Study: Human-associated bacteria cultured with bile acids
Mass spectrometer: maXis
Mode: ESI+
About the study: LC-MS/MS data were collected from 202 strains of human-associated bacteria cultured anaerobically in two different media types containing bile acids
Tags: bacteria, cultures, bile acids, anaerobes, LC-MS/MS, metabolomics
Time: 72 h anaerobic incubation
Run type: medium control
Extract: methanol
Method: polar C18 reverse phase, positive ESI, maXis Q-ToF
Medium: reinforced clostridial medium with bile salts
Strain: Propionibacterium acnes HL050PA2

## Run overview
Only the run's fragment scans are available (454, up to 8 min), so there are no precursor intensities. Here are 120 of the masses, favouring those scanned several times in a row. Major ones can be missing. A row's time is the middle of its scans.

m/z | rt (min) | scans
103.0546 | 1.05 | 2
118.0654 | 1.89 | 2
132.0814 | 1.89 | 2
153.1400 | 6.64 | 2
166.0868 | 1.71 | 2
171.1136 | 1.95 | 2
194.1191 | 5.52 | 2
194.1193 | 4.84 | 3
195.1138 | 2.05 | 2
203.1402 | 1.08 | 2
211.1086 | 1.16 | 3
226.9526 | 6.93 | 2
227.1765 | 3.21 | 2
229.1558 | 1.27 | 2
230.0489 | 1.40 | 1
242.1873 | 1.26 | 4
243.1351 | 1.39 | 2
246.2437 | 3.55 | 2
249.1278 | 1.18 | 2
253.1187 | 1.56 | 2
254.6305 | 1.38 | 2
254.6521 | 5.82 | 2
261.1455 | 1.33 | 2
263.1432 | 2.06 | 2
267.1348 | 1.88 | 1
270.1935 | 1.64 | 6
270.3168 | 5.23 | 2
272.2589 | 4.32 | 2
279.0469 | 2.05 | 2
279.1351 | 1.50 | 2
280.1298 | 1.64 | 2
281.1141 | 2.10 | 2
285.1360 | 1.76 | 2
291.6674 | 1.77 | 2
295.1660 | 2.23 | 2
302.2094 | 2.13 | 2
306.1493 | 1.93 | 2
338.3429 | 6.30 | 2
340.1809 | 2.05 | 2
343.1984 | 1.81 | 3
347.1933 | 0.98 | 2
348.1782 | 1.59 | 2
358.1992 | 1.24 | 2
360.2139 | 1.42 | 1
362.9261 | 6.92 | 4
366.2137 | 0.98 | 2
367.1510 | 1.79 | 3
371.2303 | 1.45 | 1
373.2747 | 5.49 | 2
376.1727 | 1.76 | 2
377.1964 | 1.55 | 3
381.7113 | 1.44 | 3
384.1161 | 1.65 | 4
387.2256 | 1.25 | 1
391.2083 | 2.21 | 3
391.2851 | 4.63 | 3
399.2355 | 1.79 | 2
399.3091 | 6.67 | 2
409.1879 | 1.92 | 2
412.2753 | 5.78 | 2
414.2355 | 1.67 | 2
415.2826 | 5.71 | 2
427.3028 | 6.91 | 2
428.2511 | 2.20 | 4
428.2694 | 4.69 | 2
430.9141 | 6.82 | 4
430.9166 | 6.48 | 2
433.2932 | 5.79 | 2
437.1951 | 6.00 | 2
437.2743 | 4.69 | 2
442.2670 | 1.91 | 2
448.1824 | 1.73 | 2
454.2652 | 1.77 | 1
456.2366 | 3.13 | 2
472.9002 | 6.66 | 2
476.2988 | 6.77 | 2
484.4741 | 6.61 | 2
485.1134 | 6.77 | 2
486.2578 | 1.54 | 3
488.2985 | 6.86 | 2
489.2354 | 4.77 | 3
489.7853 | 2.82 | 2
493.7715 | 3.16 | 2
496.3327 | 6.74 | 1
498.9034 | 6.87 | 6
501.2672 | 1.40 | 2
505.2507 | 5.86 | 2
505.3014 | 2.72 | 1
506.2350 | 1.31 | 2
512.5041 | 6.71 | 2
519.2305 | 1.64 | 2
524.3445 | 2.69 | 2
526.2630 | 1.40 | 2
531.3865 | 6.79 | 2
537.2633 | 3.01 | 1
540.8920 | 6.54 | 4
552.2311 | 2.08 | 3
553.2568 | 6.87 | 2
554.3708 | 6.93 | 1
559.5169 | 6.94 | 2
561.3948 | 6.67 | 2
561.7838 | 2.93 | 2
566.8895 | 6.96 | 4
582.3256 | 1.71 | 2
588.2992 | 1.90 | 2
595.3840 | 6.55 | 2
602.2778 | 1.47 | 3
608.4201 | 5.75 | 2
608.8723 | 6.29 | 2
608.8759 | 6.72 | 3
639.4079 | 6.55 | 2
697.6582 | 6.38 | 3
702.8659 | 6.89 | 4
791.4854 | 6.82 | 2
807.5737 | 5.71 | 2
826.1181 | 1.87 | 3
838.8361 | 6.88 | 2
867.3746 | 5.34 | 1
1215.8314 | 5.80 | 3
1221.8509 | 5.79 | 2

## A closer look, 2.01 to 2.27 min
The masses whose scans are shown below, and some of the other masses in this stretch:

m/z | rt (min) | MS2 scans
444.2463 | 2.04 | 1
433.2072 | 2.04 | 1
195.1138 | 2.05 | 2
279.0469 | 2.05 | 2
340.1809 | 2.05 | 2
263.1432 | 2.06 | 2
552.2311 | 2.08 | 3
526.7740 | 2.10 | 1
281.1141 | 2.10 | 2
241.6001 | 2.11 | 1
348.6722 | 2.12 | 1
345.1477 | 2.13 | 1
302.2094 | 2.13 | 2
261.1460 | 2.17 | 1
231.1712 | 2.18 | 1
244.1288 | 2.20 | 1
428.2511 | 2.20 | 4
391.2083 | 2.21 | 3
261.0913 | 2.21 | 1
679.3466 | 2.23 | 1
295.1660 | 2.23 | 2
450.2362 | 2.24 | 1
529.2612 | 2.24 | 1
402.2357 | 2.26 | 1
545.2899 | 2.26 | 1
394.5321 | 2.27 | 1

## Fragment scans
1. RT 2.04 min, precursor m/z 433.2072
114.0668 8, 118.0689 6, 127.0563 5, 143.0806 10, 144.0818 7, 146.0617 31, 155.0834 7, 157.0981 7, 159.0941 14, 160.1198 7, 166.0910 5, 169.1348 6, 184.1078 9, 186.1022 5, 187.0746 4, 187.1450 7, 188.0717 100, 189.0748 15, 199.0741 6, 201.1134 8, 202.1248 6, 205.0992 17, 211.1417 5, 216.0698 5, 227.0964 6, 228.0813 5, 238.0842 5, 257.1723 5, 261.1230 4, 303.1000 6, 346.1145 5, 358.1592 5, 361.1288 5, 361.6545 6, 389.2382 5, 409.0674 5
Ion C21H29N4O6+, likely [M+H]+ of C21H28N4O6; structure open. A better scan would help confirm this. Estimated probability 0.75.
Peak formulas, by exact mass: 261.1230 C14H17N2O3+; 228.0813 C17H10N+; 201.1134 C11H13N4+; 188.0717 C11H10NO2+; 187.1450 C9H19N2O2+; 187.0746 C12H11O2+; 186.1022 C11H12N3+; 184.1078 C8H14N3O2+; 157.0981 C7H13N2O2+; 143.0806 C6H11N2O2+; 114.0668 C4H8N3O+

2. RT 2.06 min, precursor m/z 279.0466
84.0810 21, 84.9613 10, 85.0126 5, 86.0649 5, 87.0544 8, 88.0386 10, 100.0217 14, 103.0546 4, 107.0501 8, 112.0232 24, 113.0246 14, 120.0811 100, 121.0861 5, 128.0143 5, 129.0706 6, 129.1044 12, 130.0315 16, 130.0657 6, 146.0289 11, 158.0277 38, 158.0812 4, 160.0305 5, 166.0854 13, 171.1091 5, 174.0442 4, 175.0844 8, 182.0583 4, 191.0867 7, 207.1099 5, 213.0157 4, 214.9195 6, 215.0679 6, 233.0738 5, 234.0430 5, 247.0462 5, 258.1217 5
Small ions: 107.0501 C7H7O+, 88.0386 C3H6NO2+, 87.0544 C3H7N2O+. Ranked ion formulas (unconfirmed): C9H15N2O4S2+, score 0.14. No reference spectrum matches.

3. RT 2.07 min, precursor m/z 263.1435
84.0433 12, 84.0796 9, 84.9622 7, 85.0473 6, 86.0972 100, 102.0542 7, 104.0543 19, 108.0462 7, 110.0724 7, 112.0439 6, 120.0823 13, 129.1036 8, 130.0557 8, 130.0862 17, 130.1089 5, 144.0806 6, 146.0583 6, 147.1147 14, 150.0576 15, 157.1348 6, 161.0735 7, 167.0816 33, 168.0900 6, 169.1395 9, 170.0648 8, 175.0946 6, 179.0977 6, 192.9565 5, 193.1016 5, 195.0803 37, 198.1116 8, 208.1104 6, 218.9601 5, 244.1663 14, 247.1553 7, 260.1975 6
[M+H]+ of C11H22N2O3S; a weak lead is Leu-met, CSCCC(NC(=O)C(N)CC(C)C)C(=O)O or something close to it. Estimated probability 0.54. Class: Carboxylic acids and derivatives. A better scan would help confirm this.
Peak formulas, by exact mass: 198.1116 C10H16NO3+; 195.0803 C6H15N2O3S+ (C5H8 lost); 193.1016 C7H17N2O2S+ (C4H6O lost); 167.0816 C8H11N2O2+; 161.0735 C6H13N2OS+; 150.0576 C5H12NO2S+; 144.0806 C10H10N+; 130.0862 C6H12NO2+; 102.0542 C4H8NO2+; 86.0972 C5H12N+

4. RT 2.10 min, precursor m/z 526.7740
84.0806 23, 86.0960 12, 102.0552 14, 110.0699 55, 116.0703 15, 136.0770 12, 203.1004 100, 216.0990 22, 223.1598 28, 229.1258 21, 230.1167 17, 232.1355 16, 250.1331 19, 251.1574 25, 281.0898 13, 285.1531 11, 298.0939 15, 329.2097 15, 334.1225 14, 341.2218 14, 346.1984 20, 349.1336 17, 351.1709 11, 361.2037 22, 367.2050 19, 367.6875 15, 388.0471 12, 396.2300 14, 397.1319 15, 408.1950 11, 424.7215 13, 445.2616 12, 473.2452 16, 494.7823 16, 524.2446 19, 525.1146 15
Small ions: 116.0703 C5H10NO2+, 102.0552 C4H8NO2+, 86.0960 C5H12N+, 84.0806 C5H10N+. No formula scored well. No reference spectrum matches.

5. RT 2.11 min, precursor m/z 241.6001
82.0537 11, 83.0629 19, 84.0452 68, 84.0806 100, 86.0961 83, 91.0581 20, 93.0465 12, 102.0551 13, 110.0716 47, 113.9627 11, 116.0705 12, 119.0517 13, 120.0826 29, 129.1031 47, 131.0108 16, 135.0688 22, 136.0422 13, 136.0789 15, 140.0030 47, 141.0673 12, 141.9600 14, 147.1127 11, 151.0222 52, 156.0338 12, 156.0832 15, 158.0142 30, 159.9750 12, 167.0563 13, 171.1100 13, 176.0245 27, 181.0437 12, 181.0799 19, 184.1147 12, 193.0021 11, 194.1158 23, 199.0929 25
No formula scored well. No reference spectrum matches.

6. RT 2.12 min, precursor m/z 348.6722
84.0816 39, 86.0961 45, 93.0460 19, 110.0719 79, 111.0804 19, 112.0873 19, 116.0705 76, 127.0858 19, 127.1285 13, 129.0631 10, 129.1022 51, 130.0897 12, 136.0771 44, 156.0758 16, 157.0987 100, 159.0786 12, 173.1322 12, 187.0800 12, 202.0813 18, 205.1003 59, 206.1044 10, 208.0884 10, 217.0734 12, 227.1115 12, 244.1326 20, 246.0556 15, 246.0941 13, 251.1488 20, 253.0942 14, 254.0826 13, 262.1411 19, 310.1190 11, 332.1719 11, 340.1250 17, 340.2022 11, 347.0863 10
Small ions: 116.0705 C5H10NO2+, 86.0961 C5H12N+, 84.0816 C5H10N+. No formula scored well. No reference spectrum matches.

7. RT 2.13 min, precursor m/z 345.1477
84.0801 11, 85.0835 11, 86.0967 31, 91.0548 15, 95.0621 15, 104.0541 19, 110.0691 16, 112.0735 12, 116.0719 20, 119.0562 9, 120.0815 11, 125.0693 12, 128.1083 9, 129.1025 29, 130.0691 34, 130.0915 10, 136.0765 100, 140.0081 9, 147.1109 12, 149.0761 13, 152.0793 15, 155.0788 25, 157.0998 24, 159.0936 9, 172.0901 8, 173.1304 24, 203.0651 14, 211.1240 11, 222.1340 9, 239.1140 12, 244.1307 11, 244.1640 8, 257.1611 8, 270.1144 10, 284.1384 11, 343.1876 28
Small ions: 136.0765 C8H10NO+, 129.1025 C6H13N2O+, 120.0815 C8H10N+, 91.0548 C7H7+, 86.0967 C5H12N+, 84.0801 C5H10N+. No formula scored well. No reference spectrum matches.

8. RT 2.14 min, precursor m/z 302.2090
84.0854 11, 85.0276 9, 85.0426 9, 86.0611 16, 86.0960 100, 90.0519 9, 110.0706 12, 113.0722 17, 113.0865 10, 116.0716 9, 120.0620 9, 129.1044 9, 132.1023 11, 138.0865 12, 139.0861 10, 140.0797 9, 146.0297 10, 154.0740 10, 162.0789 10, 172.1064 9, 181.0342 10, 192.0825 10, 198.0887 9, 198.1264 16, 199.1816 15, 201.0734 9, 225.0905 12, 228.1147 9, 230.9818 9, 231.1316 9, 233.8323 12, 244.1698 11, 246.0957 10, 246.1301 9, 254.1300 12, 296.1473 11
Ion formula probably C14H28N3O4+. A better scan would help confirm this. Estimated probability 0.85.
Peak formulas, by exact mass: 199.1816 C11H23N2O+; 162.0789 C9H10N2O+•; 154.0740 C7H10N2O2+•; 139.0861 C7H11N2O+; 138.0865 C3H12N3O3+; 132.1023 C6H14NO2+; 110.0706 C5H8N3+; 86.0960 C5H12N+; 85.0276 C4H5O2+
Possible structures for C14H27N3O4 [M+H]+ (probability): Ile-Gly-Ile, CCC(C)C(N)C(=O)NCC(=O)NC(C(=O)O)C(C)CC (0.11); Ile-Leu-Gly, CCC(C)C(N)C(=O)NC(CC(C)C)C(=O)NCC(=O)O (0.04); Ile-Ile-Gly, CCC(C)C(N)C(=O)NC(C(=O)NCC(=O)O)C(C)CC (0.04); Leu-Ile-Gly, CCC(C)C(NC(=O)C(N)CC(C)C)C(=O)NCC(=O)O (0.03); other (0.78)

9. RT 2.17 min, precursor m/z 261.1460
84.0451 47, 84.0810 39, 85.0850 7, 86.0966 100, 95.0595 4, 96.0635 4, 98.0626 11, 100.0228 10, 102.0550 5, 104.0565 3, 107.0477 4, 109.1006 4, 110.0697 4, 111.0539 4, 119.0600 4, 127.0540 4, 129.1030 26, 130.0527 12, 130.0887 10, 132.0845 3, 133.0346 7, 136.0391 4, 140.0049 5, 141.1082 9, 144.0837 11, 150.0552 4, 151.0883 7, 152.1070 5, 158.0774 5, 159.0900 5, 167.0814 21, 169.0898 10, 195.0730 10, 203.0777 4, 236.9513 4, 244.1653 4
Ion formula probably C11H21N2O5+. A better scan would help confirm this. Estimated probability 0.87.
Peak formulas, by exact mass: 167.0814 C8H11N2O2+; 152.1070 C9H14NO+; 136.0391 C7H6NO2+; 130.0527 C8H6N2+•; 129.1030 C6H13N2O+; 102.0550 C4H8NO2+; 95.0595 C5H7N2+; 86.0966 C5H12N+; 84.0810 C5H10N+; 84.0451 C4H6NO+
Possible structures for C11H20N2O5 [M+H]+ (probability): gamma-Glu-Ile, CCC(C)C(NC(=O)CCC(N)C(=O)O)C(=O)O (0.15); Gaburedin B, CC(C)CC(NC(=O)NCCCC(=O)O)C(=O)O (0.06); 2-[[(4S)-4-amino-4-carboxybutanoyl]amino]hexanoic acid, CCCCC(NC(=O)CCC(N)C(=O)O)C(=O)O (0.06); Glu-Leu, CC(C)CC(NC(=O)C(N)CCC(=O)O)C(=O)O (0.05); gamma-Glutamylleucine, CC(C)CC(NC(=O)CCC(N)C(=O)O)C(=O)O (0.04); other (0.64)

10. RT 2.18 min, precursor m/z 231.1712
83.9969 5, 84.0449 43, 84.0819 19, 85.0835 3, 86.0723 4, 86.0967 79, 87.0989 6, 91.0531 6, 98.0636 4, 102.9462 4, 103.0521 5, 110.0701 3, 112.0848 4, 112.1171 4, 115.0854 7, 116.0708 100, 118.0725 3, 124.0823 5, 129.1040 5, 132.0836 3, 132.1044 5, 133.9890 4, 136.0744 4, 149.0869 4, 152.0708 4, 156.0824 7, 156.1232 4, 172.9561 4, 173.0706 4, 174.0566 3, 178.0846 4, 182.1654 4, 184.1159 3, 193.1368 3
Ion C11H23N2O3+, likely [M+H]+ of C11H22N2O3; structure open. A better scan would help confirm this. Estimated probability 0.71.
Peak formulas, by exact mass: 116.0708 C5H10NO2+; 86.0967 C5H12N+; 84.0449 C4H6NO+

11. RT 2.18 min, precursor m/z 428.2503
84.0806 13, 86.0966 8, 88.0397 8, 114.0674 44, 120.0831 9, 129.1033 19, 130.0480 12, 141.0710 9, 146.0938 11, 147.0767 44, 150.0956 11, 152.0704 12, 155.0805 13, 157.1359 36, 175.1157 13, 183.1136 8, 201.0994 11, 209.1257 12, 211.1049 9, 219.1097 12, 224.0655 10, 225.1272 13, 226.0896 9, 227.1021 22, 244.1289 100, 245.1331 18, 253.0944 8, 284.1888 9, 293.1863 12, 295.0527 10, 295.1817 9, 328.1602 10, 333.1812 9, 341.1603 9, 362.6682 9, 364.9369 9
Ion C19H34N5O6+, likely [M+H]+ of C19H33N5O6; structure open. Estimated probability 0.92. Class: Polypeptides. A better scan would help confirm this.
Peak formulas, by exact mass: 333.1812 C18H25N2O4+; 328.1602 C13H22N5O5+; 293.1863 C16H25N2O3+; 244.1289 C10H18N3O4+; 227.1021 C10H15N2O4+; 225.1272 C16H17O+; 224.0655 C9H10N3O4+; 219.1097 C7H15N4O4+; 183.1136 C9H15N2O2+; 152.0704 C8H10NO2+; 147.0767 C5H11N2O3+; 88.0397 C3H6NO2+; 86.0966 C5H12N+; 84.0806 C5H10N+
Possible structures for C19H33N5O6 [M+H]+ (probability): CCC(C)C(NC(=O)C(C)N)C(=O)N1CCCC1C(=O)NC(CCC(N)=O)C(=O)O (in silico) (0.12); CC(C)CC(NC(=O)C(C)N)C(=O)N1CCCC1C(=O)NC(CCC(N)=O)C(=O)O (in silico) (0.08); other (0.80)

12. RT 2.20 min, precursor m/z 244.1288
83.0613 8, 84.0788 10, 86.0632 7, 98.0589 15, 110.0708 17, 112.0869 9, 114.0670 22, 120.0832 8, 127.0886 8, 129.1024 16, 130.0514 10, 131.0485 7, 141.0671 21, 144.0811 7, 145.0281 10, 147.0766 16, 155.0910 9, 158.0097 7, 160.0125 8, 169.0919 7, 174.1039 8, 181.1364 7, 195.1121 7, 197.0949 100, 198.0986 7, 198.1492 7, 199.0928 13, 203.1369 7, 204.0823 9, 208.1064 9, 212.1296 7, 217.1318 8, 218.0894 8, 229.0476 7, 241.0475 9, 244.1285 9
Ion formula probably C10H18N3O4+. A better scan would help confirm this.

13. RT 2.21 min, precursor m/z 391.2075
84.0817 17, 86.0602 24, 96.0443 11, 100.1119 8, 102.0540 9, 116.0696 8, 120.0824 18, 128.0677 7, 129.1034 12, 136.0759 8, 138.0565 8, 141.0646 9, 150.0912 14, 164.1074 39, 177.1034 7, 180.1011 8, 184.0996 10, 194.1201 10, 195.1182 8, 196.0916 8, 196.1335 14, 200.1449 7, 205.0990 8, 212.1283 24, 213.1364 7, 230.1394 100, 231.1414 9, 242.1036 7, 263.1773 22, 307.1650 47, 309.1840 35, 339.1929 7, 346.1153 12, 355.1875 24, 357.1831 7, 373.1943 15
Ion C17H31N2O8+, likely [M+H]+ of C17H30N2O8; structure open. Estimated probability 0.87. Class: Carboxylic acids and derivatives. A better scan would help confirm this.
Peak formulas, by exact mass: 355.1875 C17H27N2O6+ (2 H2O lost); 307.1650 C16H23N2O4+; 242.1036 C11H16NO5+; 230.1394 C11H20NO4+; 212.1283 C11H18NO3+; 196.1335 C11H18NO2+; 180.1011 C10H14NO2+; 164.1074 C10H14NO+; 150.0912 C9H12NO+; 136.0759 C8H10NO+; 116.0696 C5H10NO2+; 102.0540 C4H8NO2+; 100.1119 C6H14N+; 96.0443 C5H6NO+; 86.0602 C4H8NO+; 84.0817 C5H10N+
Possible structures for C17H30N2O8 [M+H]+ (probability): CC(C)CC(NCC(=O)C(O)C(O)C(O)CO)C(=O)N1CCCC1C(=O)O (in silico) (0.14); other (0.86)

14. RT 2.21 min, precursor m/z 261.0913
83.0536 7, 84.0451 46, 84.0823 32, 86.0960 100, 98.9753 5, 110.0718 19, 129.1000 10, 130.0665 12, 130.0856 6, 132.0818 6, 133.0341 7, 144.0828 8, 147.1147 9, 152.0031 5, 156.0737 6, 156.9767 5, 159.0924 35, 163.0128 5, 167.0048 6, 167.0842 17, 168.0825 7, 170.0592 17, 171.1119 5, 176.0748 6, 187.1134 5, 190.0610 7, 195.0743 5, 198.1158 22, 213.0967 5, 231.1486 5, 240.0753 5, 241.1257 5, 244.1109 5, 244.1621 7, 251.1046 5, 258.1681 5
[M+H]+ of C10H16N2O4S; a weak lead is PyroGlu-Met, CSCCC(NC(=O)C1CCC(=O)N1)C(=O)O or something close to it. A better scan would help confirm this. Estimated probability 0.54.
Peak formulas, by exact mass: 176.0748 C7H14NO2S+ (C3H3NO2 lost); 171.1119 C8H15N2O2+ (C2H2O2S lost); 159.0924 C10H11N2+; 130.0856 C6H12NO2+; 98.9753 H3O4S+; 86.0960 C5H12N+; 84.0451 C4H6NO+
Possible structures for C10H16N2O4S [M+H]+ (probability): PyroGlu-Met, CSCCC(NC(=O)C1CCC(=O)N1)C(=O)O (0.12); other (0.88)

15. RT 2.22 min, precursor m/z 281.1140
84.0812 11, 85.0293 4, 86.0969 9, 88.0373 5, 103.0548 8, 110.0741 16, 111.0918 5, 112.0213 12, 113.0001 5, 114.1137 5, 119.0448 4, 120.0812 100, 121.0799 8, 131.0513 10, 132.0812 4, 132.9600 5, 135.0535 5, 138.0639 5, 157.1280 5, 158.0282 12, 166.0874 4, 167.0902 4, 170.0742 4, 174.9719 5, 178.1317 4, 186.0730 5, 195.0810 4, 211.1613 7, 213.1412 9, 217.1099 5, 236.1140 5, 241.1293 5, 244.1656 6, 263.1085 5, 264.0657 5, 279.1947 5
Ion formula probably C13H17N2O5+. Estimated probability 0.58. Class: Carboxylic acids and derivatives.
Peak formulas, by exact mass: 132.0812 C9H10N+; 120.0812 C8H10N+; 119.0448 C3H7N2O3+; 111.0918 C6H11N2+; 103.0548 C8H7+; 86.0969 C5H12N+; 84.0812 C5H10N+
Possible structures for C13H16N2O5 [M+H]+ (probability): H-phe-asp-oh, NC(Cc1ccccc1)C(=O)NC(CC(=O)O)C(=O)O (0.22); Asp-Phe, NC(CC(=O)O)C(=O)NC(Cc1ccccc1)C(=O)O (0.07); other (0.71)

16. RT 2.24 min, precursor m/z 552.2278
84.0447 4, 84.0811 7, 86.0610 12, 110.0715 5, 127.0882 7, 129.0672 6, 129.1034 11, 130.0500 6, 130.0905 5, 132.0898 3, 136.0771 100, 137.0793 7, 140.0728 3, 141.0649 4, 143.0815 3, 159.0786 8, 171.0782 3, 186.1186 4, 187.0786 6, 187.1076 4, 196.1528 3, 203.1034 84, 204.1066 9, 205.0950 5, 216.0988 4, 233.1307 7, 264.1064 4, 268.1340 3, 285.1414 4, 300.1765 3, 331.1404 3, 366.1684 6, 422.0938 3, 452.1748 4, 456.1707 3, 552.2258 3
Ion formula probably C24H34N5O10+. A better scan would help confirm this.

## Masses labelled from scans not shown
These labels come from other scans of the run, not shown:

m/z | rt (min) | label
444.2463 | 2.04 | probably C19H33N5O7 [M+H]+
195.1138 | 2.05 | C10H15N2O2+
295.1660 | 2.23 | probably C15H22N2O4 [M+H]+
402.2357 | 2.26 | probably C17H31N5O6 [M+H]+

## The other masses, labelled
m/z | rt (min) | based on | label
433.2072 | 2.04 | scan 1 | probably C21H28N4O6 [M+H]+
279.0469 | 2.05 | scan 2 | unknown
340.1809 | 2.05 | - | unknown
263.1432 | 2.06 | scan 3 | tentatively Leu-met or an isomer, C11H22N2O3S [M+H]+
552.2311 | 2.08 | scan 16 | tentatively C24H34N5O10+
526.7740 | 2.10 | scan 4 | unknown
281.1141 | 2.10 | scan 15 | tentatively C13H17N2O5+
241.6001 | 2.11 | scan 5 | unknown
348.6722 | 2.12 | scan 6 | unknown
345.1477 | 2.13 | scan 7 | unknown
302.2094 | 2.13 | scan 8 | tentatively C14H28N3O4+
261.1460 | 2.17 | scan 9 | tentatively C11H21N2O5+
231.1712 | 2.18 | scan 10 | probably C11H22N2O3 [M+H]+
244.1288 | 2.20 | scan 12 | tentatively C10H18N3O4+
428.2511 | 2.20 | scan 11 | probably C19H33N5O6 [M+H]+
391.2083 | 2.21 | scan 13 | probably C17H30N2O8 [M+H]+
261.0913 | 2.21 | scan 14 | tentatively PyroGlu-Met or an isomer, C10H16N2O4S [M+H]+
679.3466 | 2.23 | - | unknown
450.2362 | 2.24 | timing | probably [M+Na]+ of the molecule that gives 428.2511 (C19H33N5O6)
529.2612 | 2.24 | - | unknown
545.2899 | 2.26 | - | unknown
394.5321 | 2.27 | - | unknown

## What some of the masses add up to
- At 2.20 min, 2 masses probably come from one molecule, C19H33N5O6: 428.2511 [M+H]+ and 450.2362 [M+Na]+.